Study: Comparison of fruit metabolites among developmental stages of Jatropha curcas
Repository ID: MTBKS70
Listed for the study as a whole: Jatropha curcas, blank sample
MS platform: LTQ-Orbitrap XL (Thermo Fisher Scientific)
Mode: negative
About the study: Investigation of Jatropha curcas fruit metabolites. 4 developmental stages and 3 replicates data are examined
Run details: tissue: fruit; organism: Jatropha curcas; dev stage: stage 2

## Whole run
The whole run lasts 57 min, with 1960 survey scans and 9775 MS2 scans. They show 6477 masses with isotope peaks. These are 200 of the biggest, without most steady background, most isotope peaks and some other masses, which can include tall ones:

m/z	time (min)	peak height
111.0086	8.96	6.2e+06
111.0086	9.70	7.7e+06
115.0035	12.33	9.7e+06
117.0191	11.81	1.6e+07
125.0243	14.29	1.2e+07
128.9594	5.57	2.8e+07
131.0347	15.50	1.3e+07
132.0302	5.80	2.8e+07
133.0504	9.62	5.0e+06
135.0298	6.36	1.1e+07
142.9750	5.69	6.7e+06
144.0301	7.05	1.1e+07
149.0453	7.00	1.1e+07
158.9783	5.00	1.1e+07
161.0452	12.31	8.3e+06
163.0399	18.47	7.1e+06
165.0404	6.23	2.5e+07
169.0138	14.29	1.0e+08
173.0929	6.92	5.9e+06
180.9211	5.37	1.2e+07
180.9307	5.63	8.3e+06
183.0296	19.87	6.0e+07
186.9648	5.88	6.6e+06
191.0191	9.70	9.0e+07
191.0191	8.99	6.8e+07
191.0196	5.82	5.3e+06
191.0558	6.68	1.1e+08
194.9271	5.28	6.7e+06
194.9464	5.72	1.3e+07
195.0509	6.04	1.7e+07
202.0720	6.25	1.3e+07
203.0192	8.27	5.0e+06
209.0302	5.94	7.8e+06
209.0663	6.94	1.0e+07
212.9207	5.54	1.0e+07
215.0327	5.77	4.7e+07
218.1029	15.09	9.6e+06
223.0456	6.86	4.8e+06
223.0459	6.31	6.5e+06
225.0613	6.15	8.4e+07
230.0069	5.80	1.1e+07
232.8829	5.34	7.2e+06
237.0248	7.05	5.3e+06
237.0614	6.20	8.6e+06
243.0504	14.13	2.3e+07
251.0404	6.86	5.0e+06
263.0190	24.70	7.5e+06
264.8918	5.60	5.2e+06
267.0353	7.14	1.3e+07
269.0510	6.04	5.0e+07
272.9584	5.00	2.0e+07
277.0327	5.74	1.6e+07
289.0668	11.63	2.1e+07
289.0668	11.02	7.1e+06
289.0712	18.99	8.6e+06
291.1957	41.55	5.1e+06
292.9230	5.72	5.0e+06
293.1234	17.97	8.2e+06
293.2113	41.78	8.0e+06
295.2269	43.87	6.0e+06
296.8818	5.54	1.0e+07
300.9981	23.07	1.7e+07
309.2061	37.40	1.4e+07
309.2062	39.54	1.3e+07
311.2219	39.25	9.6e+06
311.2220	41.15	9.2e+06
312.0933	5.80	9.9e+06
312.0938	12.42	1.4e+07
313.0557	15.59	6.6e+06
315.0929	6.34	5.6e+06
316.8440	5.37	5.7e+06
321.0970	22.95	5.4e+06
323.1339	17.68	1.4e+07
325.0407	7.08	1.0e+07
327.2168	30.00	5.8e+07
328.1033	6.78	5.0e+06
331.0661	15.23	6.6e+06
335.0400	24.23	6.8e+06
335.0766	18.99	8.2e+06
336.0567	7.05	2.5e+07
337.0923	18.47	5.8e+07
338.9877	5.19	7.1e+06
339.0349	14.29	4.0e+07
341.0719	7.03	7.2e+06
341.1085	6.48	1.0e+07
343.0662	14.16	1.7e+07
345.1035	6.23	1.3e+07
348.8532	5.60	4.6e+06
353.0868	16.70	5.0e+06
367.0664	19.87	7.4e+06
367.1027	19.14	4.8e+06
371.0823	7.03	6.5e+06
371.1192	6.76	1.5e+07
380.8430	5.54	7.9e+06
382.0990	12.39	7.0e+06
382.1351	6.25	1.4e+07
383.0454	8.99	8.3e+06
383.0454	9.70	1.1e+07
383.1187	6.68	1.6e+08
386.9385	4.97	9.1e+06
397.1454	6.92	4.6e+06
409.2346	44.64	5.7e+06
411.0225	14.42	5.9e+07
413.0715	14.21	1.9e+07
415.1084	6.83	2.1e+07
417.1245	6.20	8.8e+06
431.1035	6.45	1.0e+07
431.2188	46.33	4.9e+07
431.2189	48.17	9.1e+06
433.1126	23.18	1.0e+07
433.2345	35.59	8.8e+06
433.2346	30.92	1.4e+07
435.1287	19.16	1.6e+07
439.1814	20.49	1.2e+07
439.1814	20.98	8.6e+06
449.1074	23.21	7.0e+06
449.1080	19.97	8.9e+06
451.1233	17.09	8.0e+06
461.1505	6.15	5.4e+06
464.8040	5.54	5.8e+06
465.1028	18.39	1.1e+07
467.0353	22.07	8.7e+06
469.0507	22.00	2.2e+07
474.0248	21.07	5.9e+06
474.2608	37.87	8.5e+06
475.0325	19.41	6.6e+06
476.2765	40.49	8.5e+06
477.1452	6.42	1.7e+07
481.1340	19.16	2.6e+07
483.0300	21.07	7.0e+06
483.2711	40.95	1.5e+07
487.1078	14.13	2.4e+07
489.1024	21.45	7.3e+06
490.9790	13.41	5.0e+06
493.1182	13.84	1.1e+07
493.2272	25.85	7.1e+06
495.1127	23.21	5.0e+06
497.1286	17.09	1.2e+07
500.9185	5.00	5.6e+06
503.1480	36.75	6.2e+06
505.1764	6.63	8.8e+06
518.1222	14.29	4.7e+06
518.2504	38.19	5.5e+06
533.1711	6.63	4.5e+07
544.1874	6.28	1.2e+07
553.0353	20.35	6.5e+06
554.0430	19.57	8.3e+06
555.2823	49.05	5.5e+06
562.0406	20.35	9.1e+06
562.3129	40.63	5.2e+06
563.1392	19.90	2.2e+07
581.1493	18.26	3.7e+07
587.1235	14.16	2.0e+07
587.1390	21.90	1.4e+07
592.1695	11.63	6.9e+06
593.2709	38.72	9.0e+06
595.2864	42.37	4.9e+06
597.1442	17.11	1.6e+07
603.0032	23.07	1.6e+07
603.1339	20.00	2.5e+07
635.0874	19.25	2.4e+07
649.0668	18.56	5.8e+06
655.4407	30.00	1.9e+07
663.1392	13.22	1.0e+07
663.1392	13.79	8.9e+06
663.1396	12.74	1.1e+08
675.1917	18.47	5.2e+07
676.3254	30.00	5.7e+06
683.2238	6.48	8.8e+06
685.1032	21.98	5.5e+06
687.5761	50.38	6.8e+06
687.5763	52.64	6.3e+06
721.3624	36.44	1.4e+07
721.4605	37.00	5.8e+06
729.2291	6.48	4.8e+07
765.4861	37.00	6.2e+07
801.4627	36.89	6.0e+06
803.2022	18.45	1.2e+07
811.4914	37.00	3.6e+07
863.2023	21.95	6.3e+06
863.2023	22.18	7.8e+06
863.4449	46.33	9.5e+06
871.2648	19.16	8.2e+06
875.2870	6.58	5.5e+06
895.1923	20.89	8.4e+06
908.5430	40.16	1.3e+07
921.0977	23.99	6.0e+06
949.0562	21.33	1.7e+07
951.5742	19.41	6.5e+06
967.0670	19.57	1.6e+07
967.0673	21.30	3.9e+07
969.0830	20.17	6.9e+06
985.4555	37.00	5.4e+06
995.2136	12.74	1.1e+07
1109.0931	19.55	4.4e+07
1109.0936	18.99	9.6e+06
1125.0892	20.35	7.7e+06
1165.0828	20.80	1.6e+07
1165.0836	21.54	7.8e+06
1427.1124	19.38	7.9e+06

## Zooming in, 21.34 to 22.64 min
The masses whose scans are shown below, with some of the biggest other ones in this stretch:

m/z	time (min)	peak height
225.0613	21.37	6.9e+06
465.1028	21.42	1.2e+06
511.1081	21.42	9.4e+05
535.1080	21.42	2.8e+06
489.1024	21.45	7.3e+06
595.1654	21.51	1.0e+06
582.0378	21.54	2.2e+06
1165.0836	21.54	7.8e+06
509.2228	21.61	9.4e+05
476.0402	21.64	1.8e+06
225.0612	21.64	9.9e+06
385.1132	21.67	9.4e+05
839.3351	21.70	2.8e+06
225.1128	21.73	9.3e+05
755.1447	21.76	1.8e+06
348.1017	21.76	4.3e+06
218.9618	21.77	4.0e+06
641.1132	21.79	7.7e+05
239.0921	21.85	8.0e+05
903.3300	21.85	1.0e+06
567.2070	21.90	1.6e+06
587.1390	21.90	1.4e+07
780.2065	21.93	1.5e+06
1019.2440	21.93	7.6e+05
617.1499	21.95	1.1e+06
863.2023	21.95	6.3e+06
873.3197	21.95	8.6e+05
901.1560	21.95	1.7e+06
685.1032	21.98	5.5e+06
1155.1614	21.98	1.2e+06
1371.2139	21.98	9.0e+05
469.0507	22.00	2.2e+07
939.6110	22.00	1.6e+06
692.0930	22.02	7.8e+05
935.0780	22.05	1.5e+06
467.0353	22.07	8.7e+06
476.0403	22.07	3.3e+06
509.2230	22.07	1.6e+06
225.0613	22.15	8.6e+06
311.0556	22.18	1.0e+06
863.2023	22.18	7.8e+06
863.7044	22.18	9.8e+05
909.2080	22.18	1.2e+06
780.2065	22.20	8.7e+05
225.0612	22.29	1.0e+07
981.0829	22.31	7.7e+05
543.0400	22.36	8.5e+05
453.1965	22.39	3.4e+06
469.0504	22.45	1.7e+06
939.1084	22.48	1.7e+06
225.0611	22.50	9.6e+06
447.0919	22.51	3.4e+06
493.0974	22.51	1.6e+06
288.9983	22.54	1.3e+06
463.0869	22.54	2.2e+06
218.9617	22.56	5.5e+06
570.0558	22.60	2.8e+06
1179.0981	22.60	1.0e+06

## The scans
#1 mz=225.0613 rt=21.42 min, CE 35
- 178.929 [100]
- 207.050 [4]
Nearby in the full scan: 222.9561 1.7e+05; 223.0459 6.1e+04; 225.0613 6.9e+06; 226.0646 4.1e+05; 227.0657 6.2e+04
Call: Ion formula probably C7H13O8-. This scan alone may not settle the call. Much of the strong signal is not assigned to this ion.

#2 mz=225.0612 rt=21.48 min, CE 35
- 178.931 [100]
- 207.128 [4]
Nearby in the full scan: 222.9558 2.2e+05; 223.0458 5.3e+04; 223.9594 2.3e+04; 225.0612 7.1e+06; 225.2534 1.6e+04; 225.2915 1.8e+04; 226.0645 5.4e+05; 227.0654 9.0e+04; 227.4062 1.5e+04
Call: Ion formula probably C7H13O8-. This scan alone may not settle the call. Much of the strong signal is not assigned to this ion.

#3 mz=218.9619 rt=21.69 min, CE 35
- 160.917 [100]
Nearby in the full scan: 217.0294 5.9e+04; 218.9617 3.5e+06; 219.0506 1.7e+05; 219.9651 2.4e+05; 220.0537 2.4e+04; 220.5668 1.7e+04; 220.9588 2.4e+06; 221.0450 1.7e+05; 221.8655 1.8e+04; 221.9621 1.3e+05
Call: Ion formula probably C8H5Cl2O3-. This scan alone may not settle the call. Much of the strong signal is not assigned to this ion.

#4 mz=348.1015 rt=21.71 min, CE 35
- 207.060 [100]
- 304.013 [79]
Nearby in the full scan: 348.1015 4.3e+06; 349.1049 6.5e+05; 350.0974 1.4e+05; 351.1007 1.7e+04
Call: Tentatively Ampicillin, CC1(C)SC2C(NC(=O)C(N)c3ccccc3)C(=O)N2C1C(=O)O or a related isomer (C16H19N3O4S, [M-H]-). Confidence 0.64.
Chance of each structure for C16H19N3O4S [M-H]-: Ampicillin, CC1(C)SC2C(NC(=O)C(N)c3ccccc3)C(=O)N2C1C(=O)O (32%); something else (68%)
Peak formulas, by exact mass: 207.060: C10H11N2OS-

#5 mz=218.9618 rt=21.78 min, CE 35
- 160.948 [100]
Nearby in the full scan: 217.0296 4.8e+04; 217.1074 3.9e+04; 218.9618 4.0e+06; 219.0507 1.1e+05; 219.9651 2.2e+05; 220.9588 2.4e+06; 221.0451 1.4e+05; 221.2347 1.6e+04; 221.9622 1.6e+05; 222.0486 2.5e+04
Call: Ion formula probably C8H5Cl2O3-. This scan alone may not settle the call. Much of the strong signal is not assigned to this ion.

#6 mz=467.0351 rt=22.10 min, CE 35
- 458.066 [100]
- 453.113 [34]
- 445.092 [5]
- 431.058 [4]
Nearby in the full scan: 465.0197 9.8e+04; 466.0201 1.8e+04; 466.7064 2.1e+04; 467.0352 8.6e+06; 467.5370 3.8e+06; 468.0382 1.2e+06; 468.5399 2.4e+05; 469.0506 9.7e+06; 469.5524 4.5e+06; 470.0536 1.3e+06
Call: Reads as multiply charged ion. This ion alone may not settle the call. Confidence 0.90.

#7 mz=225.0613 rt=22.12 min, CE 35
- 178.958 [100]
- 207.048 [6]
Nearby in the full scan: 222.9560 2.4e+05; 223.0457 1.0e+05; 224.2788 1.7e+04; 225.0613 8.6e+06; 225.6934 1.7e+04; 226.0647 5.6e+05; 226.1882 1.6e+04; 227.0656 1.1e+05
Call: Ion formula probably C7H13O8-. This scan alone may not settle the call. Much of the strong signal is not assigned to this ion.

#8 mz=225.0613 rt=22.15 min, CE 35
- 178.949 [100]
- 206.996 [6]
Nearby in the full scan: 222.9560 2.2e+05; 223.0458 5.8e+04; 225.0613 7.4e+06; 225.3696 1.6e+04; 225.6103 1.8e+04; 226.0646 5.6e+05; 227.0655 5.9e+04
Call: Ion formula probably C7H13O8-. This scan alone may not settle the call. Much of the strong signal is not assigned to this ion.

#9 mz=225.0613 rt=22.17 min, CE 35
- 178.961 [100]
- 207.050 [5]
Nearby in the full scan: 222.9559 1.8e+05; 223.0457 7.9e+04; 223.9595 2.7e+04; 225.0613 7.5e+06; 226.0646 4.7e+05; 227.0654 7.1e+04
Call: Ion formula probably C7H13O8-. Much of the strong signal is not assigned to this ion.

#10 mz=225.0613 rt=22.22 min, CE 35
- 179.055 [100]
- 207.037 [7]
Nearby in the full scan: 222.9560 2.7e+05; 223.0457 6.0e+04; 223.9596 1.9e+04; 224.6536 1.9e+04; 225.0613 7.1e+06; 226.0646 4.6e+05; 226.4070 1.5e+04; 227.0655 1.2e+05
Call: Ion formula probably C7H13O8-. This scan alone may not settle the call. Confidence 0.88.
Peak formulas, by exact mass: 179.055: C6H11O6- (loss of CH2O2)

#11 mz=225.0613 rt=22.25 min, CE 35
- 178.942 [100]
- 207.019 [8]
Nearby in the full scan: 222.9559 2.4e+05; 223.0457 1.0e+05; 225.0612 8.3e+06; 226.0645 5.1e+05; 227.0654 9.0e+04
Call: Ion formula probably C7H13O8-. This scan alone may not settle the call. Much of the strong signal is not assigned to this ion.

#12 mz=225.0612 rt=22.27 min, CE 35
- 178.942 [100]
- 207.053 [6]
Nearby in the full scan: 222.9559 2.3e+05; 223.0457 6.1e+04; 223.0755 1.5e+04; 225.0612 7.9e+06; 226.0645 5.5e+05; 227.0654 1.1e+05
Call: Ion formula probably C7H13O8-. This scan alone may not settle the call. Much of the strong signal is not assigned to this ion.

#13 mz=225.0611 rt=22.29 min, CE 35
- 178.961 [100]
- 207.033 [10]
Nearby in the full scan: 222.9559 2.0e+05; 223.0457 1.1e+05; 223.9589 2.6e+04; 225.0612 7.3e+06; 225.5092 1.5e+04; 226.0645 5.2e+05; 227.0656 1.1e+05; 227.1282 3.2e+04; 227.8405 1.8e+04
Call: Ion formula probably C7H13O8-. This scan alone may not settle the call. Much of the strong signal is not assigned to this ion.

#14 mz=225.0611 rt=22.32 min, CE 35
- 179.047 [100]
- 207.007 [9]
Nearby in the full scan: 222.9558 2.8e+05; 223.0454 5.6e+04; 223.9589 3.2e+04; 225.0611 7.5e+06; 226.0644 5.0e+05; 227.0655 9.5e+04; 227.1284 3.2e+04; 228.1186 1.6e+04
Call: Ion formula probably C7H13O8-. This scan alone may not settle the call. Much of the strong signal is not assigned to this ion.

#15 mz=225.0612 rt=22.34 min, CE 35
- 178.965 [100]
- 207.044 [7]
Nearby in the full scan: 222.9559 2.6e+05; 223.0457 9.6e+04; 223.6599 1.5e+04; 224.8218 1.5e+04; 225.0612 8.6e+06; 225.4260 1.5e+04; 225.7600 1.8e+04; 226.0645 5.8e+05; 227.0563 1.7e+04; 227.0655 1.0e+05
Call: Ion formula probably C7H13O8-. This scan alone may not settle the call. Much of the strong signal is not assigned to this ion.

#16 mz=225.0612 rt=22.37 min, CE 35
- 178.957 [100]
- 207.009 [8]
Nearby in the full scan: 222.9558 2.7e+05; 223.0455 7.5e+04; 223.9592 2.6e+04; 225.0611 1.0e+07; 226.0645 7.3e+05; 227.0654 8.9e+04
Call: Ion formula probably C7H13O8-. This scan alone may not settle the call. Much of the strong signal is not assigned to this ion.

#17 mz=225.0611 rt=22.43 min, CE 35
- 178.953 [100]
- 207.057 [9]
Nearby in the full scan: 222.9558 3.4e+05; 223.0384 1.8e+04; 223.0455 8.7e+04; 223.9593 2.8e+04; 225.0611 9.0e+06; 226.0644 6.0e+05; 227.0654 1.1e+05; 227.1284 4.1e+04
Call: Ion formula probably C7H13O8-. This scan alone may not settle the call. Much of the strong signal is not assigned to this ion.

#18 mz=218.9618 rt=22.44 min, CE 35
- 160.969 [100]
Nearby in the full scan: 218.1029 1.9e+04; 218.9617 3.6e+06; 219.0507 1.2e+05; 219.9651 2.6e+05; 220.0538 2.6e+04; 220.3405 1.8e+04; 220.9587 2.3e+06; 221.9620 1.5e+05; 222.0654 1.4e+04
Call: The ion is C8H5Cl2O3-. This scan alone may not settle the call. Much of the strong signal is not assigned to this ion.

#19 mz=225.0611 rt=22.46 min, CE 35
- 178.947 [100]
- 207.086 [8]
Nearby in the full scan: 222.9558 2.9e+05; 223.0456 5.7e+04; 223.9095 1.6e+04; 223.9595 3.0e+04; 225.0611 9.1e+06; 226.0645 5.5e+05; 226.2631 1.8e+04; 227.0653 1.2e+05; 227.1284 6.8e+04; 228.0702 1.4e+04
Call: Ion formula probably C7H13O8-. This scan alone may not settle the call. Much of the strong signal is not assigned to this ion.

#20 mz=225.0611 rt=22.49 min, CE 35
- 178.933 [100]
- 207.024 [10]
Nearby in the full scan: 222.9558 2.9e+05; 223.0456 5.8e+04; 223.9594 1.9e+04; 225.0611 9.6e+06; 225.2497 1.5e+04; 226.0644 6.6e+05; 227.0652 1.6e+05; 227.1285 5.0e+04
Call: Ion formula probably C7H13O8-. This scan alone may not settle the call. Much of the strong signal is not assigned to this ion.

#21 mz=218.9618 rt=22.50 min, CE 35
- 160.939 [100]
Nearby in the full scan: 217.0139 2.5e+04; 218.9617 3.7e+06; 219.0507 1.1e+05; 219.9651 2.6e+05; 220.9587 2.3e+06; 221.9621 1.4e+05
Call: The ion is C8H5Cl2O3-. This scan alone may not settle the call. Much of the strong signal is not assigned to this ion.

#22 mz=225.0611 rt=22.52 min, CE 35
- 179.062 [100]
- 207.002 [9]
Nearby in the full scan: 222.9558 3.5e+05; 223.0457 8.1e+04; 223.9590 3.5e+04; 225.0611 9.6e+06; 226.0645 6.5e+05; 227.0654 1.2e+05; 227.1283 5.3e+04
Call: Ion formula probably C7H13O8-. This scan alone may not settle the call. Much of the strong signal is not assigned to this ion.

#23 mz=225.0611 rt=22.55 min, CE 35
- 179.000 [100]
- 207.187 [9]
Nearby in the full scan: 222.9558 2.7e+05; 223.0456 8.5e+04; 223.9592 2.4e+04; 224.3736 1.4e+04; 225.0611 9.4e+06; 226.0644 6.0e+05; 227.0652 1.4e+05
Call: Ion formula probably C7H13O8-. This scan alone may not settle the call. Much of the strong signal is not assigned to this ion.

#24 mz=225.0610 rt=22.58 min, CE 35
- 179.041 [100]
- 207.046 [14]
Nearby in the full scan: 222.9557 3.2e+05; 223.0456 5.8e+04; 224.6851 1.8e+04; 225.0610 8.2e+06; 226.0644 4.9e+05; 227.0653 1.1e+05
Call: Ion formula probably C7H13O8-. This scan alone may not settle the call. Much of the strong signal is not assigned to this ion.

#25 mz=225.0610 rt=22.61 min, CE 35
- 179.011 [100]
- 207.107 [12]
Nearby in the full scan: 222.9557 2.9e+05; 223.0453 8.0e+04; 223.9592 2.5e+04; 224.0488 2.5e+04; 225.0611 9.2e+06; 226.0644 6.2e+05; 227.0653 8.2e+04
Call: Ion formula probably C7H13O8-. This scan alone may not settle the call. Much of the strong signal is not assigned to this ion.

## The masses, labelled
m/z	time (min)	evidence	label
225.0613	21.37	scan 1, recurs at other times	tentatively C7H13O8- (the spectrum may be mixed) (perhaps background, or a peak's tail)
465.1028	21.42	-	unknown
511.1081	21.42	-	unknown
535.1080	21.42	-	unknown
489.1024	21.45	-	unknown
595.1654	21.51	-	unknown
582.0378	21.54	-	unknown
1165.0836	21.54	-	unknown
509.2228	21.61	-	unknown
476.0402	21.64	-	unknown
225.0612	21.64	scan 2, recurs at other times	tentatively C7H13O8- (the spectrum may be mixed) (perhaps background, or a peak's tail)
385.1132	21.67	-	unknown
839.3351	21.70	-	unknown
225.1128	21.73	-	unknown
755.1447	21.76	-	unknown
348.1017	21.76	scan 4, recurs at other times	tentatively Ampicillin or an isomer, C16H19N3O4S [M-H]- (perhaps background, or a peak's tail)
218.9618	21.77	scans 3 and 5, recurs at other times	tentatively C8H5Cl2O3- (the spectrum may be mixed) (perhaps background, or a peak's tail)
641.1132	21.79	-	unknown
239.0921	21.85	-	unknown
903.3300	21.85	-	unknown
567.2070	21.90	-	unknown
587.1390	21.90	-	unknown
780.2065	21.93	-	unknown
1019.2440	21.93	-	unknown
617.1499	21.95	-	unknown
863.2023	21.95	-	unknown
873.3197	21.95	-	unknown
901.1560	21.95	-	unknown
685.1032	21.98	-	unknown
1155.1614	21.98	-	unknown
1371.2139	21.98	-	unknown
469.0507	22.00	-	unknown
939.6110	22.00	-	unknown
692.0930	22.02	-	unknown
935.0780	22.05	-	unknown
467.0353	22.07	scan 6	probably a multiply charged ion
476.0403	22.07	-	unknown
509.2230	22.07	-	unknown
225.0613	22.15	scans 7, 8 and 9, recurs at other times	tentatively C7H13O8- (the spectrum may be mixed) (perhaps background, or a peak's tail)
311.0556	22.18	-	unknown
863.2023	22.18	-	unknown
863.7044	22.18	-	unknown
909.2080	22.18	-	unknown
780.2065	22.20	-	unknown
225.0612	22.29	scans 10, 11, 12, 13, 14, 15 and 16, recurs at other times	tentatively C7H13O8- (perhaps background, or a peak's tail)
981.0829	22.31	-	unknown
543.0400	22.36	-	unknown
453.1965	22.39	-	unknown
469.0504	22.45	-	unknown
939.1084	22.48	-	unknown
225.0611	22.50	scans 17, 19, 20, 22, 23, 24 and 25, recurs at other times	tentatively C7H13O8- (the spectrum may be mixed) (perhaps background, or a peak's tail)
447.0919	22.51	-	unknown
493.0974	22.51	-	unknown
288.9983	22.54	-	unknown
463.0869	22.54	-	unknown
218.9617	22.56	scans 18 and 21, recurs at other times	probably C8H5Cl2O3- (the spectrum may be mixed) (perhaps background, or a peak's tail)
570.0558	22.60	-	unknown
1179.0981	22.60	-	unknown